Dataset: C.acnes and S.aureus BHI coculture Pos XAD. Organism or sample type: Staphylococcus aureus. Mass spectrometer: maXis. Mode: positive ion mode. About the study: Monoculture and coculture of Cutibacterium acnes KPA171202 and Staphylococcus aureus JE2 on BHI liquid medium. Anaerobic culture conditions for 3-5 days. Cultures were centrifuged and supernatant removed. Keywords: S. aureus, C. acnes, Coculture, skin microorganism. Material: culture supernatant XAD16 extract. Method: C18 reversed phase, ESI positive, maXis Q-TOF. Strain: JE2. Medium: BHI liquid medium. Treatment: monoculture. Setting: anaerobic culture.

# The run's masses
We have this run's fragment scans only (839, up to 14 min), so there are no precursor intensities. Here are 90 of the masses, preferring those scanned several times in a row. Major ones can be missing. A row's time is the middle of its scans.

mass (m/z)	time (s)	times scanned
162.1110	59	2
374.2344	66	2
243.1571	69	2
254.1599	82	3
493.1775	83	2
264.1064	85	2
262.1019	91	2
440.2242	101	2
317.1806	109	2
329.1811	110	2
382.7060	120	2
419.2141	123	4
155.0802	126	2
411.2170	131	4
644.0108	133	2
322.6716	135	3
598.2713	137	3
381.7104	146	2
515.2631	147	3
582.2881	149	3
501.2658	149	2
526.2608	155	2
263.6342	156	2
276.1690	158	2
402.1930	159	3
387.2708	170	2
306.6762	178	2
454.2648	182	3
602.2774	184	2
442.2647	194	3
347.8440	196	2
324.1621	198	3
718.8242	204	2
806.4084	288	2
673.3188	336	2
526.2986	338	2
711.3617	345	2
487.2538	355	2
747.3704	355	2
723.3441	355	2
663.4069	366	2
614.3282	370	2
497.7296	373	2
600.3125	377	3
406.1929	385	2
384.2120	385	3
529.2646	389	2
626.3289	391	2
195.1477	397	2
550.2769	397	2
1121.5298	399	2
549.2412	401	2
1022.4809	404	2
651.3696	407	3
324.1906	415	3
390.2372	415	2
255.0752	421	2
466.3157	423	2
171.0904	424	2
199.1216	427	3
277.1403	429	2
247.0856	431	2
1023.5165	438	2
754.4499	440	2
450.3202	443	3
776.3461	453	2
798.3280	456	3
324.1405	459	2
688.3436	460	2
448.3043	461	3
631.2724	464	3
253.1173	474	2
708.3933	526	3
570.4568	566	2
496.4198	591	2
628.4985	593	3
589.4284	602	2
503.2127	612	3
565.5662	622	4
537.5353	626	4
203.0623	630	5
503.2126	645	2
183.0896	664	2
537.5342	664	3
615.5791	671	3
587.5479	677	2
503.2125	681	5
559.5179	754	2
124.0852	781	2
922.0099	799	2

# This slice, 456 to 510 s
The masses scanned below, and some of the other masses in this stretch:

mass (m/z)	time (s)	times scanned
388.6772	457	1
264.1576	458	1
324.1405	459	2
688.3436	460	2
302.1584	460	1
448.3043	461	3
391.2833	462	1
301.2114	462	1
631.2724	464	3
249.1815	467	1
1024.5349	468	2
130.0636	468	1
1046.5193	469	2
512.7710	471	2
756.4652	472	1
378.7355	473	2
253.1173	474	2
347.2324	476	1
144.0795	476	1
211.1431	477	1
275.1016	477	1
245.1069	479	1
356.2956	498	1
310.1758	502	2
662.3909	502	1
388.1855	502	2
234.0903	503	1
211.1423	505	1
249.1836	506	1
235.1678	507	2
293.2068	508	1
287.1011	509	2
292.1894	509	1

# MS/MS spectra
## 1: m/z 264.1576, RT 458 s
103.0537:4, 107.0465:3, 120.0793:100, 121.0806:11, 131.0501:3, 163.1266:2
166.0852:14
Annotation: [M+H]+ of C15H21NO3; a weak lead is 2-(4-methylpentanoylamino)-3-phenylpropanoic acid, CC(C)CCC(=O)NC(Cc1ccccc1)C(=O)O or something close to it. Likely class: Carboxylic acids and derivatives.
Annotated peaks: m/z 166.0852 C9H12NO2+ | m/z 120.0793 C8H10N+ | m/z 103.0537 C8H7+

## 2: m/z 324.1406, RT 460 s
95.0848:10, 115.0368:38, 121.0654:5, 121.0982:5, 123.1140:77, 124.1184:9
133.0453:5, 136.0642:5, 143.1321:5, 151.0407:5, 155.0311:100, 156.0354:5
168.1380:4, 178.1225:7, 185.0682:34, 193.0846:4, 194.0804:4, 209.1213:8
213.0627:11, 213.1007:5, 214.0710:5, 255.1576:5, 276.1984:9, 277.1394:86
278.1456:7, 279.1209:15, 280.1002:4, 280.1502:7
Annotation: Likely formula C14H23NO6 ([M+Na]+, ion C14H23NNaO6+).

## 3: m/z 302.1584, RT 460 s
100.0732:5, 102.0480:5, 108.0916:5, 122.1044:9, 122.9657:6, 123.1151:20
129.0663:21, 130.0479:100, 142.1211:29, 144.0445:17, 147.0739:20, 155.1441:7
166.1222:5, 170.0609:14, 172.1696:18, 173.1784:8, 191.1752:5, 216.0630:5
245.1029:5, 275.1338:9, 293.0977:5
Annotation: Comes out with scan 2, and the two masses fit one molecule, C14H23NO6, as [M+Na]+ there and [M+H]+ here. So this ion is probably C14H24NO6+.
Annotated peaks: m/z 166.1222 C10H16NO+ | m/z 142.1211 C8H16NO+ | m/z 130.0479 C5H8NO3+ | m/z 123.1151 C9H15+

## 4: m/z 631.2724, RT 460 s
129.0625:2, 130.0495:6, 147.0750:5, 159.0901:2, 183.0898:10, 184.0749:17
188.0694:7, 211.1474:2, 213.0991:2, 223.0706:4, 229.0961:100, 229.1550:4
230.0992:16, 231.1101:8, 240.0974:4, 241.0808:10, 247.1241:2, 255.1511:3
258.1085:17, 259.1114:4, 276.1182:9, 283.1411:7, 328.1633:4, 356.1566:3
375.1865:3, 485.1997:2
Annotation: By mass alone: 147.0750 C5H11N2O3+, 130.0495 C5H8NO3+. No formula scored well. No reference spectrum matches.

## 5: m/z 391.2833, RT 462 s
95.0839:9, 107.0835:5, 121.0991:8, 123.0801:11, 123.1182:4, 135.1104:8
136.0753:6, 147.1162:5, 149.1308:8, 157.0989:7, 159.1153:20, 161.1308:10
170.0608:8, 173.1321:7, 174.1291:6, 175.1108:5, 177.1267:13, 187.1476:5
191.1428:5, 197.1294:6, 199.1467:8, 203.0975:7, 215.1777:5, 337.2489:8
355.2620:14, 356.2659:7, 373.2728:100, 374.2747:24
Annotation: [M+H]+ of C24H38O4; a weak lead is CC(CCC(=O)O)C1CCC2C3CC(=O)C4CC(O)CCC4(C)C3CCC12C or something close to it. Likely class: Steroids and steroid derivatives.
Ranked candidates for C24H38O4 [M+H]+: CC(CCC(=O)O)C1CCC2C3CC(=O)C4CC(O)CCC4(C)C3CCC12C: 26% | 3a,7k-chenodeoxy-cholic-acid, CC(CCC(=O)O)C1CCC2C3C(=O)CC4CC(O)CCC4(C)C3CCC12C: 6% | 3beta-Hydroxy-11-oxo-5beta-cholan-24-oic Acid, CC(CCC(=O)O)C1CCC2C3CCC4CC(O)CCC4(C)C3C(=O)CC12C: 4% | something else: 64%
Annotated peaks: m/z 373.2728 C24H37O3+ | m/z 355.2620 C24H35O2+ | m/z 337.2489 C24H33O+ | m/z 215.1777 C16H23+ | m/z 199.1467 C15H19+ | m/z 187.1476 C14H19+ | m/z 177.1267 C12H17O+ | m/z 175.1108 C12H15O+ | m/z 161.1308 C12H17+ | m/z 159.1153 C12H15+ | m/z 157.0989 C12H13+ | m/z 149.1308 C11H17+ | m/z 147.1162 C11H15+ | m/z 123.0801 C8H11O+ | m/z 107.0835 C8H11+ | m/z 95.0839 C7H11+

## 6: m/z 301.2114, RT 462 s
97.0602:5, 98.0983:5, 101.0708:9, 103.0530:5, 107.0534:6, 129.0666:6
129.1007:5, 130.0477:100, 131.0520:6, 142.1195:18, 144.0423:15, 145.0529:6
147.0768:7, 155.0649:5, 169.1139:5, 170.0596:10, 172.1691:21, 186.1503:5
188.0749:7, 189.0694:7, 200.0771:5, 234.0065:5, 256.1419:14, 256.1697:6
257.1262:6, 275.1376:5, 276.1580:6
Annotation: [M+H]+ of C15H28N2O4; a weak lead is Gln-C10:0, CCCCCCCCCC(=O)NC(CCC(N)=O)C(=O)O or something close to it. Likely class: Carboxylic acids and derivatives.
Ranked candidates for C15H28N2O4 [M+H]+: Gln-C10:0, CCCCCCCCCC(=O)NC(CCC(N)=O)C(=O)O: 32% | something else: 68%
Annotated peaks: m/z 172.1691 C10H22NO+ | m/z 144.0423 C9H6NO+ | m/z 130.0477 C5H8NO3+ | m/z 129.1007 C6H13N2O+ | m/z 103.0530 C8H7+ | m/z 101.0708 C4H9N2O+

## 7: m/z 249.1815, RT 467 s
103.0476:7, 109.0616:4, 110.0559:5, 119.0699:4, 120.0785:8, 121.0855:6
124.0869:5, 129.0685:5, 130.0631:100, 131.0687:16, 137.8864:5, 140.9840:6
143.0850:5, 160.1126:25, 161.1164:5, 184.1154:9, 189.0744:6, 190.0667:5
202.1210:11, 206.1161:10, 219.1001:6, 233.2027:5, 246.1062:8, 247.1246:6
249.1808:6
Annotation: By mass alone: 121.0855 C5H13O3+. No formula scored well. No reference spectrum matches.

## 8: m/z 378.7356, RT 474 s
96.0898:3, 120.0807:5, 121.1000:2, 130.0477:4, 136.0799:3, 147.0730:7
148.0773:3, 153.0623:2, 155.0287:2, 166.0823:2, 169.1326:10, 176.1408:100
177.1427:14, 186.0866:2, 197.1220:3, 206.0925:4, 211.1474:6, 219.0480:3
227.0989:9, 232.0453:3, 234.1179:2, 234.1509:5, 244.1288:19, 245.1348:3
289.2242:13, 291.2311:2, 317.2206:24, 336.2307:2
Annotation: By mass alone: 169.1326 C9H17N2O+, 120.0807 C8H10N+. No formula scored well. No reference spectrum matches.

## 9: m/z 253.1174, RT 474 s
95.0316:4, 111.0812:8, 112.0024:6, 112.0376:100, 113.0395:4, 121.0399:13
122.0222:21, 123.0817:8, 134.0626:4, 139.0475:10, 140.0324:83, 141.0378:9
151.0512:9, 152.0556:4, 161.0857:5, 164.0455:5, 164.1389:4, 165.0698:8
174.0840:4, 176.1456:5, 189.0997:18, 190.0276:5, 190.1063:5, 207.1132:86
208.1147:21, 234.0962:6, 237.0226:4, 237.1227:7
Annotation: Precursor loses CH2O2 + H2O to 189.0997. By mass alone: 140.0324 C6H6NO3+, 112.0376 C5H6NO2+, 112.0024 C4H2NO3+. No formula scored well. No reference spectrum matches.

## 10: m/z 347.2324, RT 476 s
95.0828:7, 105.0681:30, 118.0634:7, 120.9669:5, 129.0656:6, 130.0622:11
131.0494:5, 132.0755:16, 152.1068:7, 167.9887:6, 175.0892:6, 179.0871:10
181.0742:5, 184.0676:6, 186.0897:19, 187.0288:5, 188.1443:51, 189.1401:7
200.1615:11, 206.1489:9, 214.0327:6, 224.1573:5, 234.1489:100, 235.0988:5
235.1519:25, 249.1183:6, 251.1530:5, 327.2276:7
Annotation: Ion formula probably C20H31N2O3+.

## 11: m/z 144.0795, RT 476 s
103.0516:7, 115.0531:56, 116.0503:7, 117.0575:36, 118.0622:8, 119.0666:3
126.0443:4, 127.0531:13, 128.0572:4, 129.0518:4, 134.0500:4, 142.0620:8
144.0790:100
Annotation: The ion is C10H10N+. Likely class: Indoles and derivatives. This scan alone may not settle the call.
Annotated peaks: m/z 144.0790 C10H10N+ (precursor) | m/z 127.0531 C10H7+ | m/z 115.0531 C9H7+

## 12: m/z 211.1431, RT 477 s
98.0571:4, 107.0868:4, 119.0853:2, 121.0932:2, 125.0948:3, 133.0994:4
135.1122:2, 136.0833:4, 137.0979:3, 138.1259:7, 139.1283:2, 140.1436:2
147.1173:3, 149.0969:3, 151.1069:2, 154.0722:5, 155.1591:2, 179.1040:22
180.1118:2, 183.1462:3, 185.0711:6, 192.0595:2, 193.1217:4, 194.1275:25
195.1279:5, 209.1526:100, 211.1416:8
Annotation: The ion is C11H19N2O2+. Much of the strong signal is not assigned to this ion.

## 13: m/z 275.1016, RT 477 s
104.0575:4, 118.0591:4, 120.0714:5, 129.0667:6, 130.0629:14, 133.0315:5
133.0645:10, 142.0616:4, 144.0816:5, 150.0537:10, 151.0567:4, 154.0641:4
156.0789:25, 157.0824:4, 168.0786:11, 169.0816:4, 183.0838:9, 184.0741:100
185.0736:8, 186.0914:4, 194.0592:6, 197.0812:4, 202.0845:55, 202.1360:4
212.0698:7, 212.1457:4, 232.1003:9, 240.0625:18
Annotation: Precursor loses H2O + NH3 to 240.0625. Candidate ion formulas, none certain: C14H15N2O4+, score 0.79. Top candidate: [M+H]+ of C14H14N2O4. If C14H15N2O4+: assigned product ions: 240.0625 C14H10NO3+, 212.0698 C13H10NO2+, 202.0845 C12H12NO2+, 194.0592 C13H8NO+, 168.0786 C12H10N+, 156.0789 C11H10N+, 150.0537 C8H8NO2+, 133.0645 C9H9O+. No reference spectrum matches.

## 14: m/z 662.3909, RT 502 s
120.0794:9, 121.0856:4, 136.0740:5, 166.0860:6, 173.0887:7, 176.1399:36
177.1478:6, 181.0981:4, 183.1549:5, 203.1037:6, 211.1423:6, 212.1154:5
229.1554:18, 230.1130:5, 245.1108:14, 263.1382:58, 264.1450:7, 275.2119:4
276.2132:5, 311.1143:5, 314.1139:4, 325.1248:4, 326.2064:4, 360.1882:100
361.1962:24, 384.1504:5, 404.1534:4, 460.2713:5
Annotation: Ion formula probably C37H52N5O6+.
Annotated peaks: m/z 404.1534 C18H22N5O6+ | m/z 384.1504 C20H22N3O5+ | m/z 360.1882 C19H26N3O4+ | m/z 325.1248 C17H17N4O3+ | m/z 314.1139 C21H16NO2+ | m/z 311.1143 C21H15N2O+ | m/z 263.1382 C14H19N2O3+ | m/z 245.1108 C10H17N2O5+ | m/z 212.1154 C13H14N3+ | m/z 211.1423 C11H19N2O2+ | m/z 177.1478 C9H21O3+ | m/z 136.0740 C8H10NO+ | m/z 120.0794 C8H10N+

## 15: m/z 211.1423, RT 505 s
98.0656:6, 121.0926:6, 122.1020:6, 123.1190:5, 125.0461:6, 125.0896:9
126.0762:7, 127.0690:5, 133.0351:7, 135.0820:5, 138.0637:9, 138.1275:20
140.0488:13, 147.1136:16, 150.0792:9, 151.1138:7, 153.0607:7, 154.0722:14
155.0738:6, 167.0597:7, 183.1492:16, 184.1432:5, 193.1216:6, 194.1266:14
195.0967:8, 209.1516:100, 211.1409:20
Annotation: Ion formula probably C11H19N2O2+. This scan alone may not settle the call. Much of the strong signal is not assigned to this ion.

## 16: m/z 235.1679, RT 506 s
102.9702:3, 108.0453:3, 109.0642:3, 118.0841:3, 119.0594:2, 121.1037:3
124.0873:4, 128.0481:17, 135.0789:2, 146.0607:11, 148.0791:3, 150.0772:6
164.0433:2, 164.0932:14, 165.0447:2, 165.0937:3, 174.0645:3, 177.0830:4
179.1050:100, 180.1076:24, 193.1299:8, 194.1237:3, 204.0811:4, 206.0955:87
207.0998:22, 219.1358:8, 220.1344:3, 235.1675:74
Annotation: C15H22O2, seen as [M+H]+; assigned to 3,5-Ditert-butyl-4-hydroxybenzaldehyde, CC(C)(C)c1cc(C=O)cc(C(C)(C)C)c1O.

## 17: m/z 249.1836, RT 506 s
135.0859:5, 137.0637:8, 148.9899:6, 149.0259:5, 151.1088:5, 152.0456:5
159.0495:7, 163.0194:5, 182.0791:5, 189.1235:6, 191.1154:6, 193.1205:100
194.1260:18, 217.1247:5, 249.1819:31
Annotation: Ion formula probably C16H25O2+.
Ranked candidates for C16H24O2 [M+H]+: 3',5'-Bis(tert-butyl)-4'-hydroxyacetophenone, CC(=O)c1cc(C(C)(C)C)c(O)c(C(C)(C)C)c1: 16% | 2,2-dimethyl-6-pentyl-3,4-dihydrochromen-5-ol, CCCCCc1ccc2c(c1O)CCC(C)(C)O2: 5% | 2,2,4,5-tetramethyl-8-propyl-3,4-dihydrochromen-7-ol, CCCc1c(O)cc(C)c2c1OC(C)(C)CC2C: 4% | something else: 75%
Annotated peaks: m/z 249.1819 C16H25O2+ (precursor) | m/z 193.1205 C12H17O2+

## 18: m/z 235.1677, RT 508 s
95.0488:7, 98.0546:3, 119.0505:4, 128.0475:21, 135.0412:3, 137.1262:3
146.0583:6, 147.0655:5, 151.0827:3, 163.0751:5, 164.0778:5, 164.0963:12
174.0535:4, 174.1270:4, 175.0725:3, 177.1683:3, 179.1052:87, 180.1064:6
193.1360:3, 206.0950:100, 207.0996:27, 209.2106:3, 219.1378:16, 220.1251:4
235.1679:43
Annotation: Ion formula probably C15H23O2+.

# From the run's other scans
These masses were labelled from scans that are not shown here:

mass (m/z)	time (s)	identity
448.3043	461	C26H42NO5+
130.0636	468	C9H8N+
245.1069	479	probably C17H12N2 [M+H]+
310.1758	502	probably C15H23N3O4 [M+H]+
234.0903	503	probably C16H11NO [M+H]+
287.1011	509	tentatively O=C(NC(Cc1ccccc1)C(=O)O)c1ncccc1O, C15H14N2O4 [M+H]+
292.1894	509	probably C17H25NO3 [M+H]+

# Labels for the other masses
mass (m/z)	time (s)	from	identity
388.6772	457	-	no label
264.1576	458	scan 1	tentatively 2-(4-methylpentanoylamino)-3-phenylpropanoic acid or an isomer, C15H21NO3 [M+H]+
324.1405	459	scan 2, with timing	probably [M+Na]+ of the molecule that gives 302.1584 (C14H23NO6)
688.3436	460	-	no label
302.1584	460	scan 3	probably C14H23NO6 [M+H]+
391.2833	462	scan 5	tentatively CC(CCC(=O)O)C1CCC2C3CC(=O)C4CC(O)CCC4(C)C3CCC12C or an isomer, C24H38O4 [M+H]+
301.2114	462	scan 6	tentatively Gln-C10:0 or an isomer, C15H28N2O4 [M+H]+
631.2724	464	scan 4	no label
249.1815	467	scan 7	no label
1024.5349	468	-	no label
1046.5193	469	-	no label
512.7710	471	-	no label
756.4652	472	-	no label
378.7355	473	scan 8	no label
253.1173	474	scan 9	no label
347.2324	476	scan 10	tentatively C20H31N2O3+
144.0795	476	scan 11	probably C10H10N+
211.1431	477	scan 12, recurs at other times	probably C11H19N2O2+ (the spectrum may be mixed) (perhaps background, or a peak's tail)
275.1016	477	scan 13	no label
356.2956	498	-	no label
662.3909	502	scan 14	tentatively C37H52N5O6+
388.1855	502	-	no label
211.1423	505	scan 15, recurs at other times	tentatively C11H19N2O2+ (the spectrum may be mixed) (perhaps background, or a peak's tail)
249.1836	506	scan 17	tentatively C16H25O2+
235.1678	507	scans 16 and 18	likely 3,5-Ditert-butyl-4-hydroxybenzaldehyde, C15H22O2 [M+H]+, usually a lab contaminant
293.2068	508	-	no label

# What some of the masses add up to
- At 460 s, 2 masses probably come from one molecule, C14H23NO6: 302.1584 [M+H]+ and 324.1405 [M+Na]+.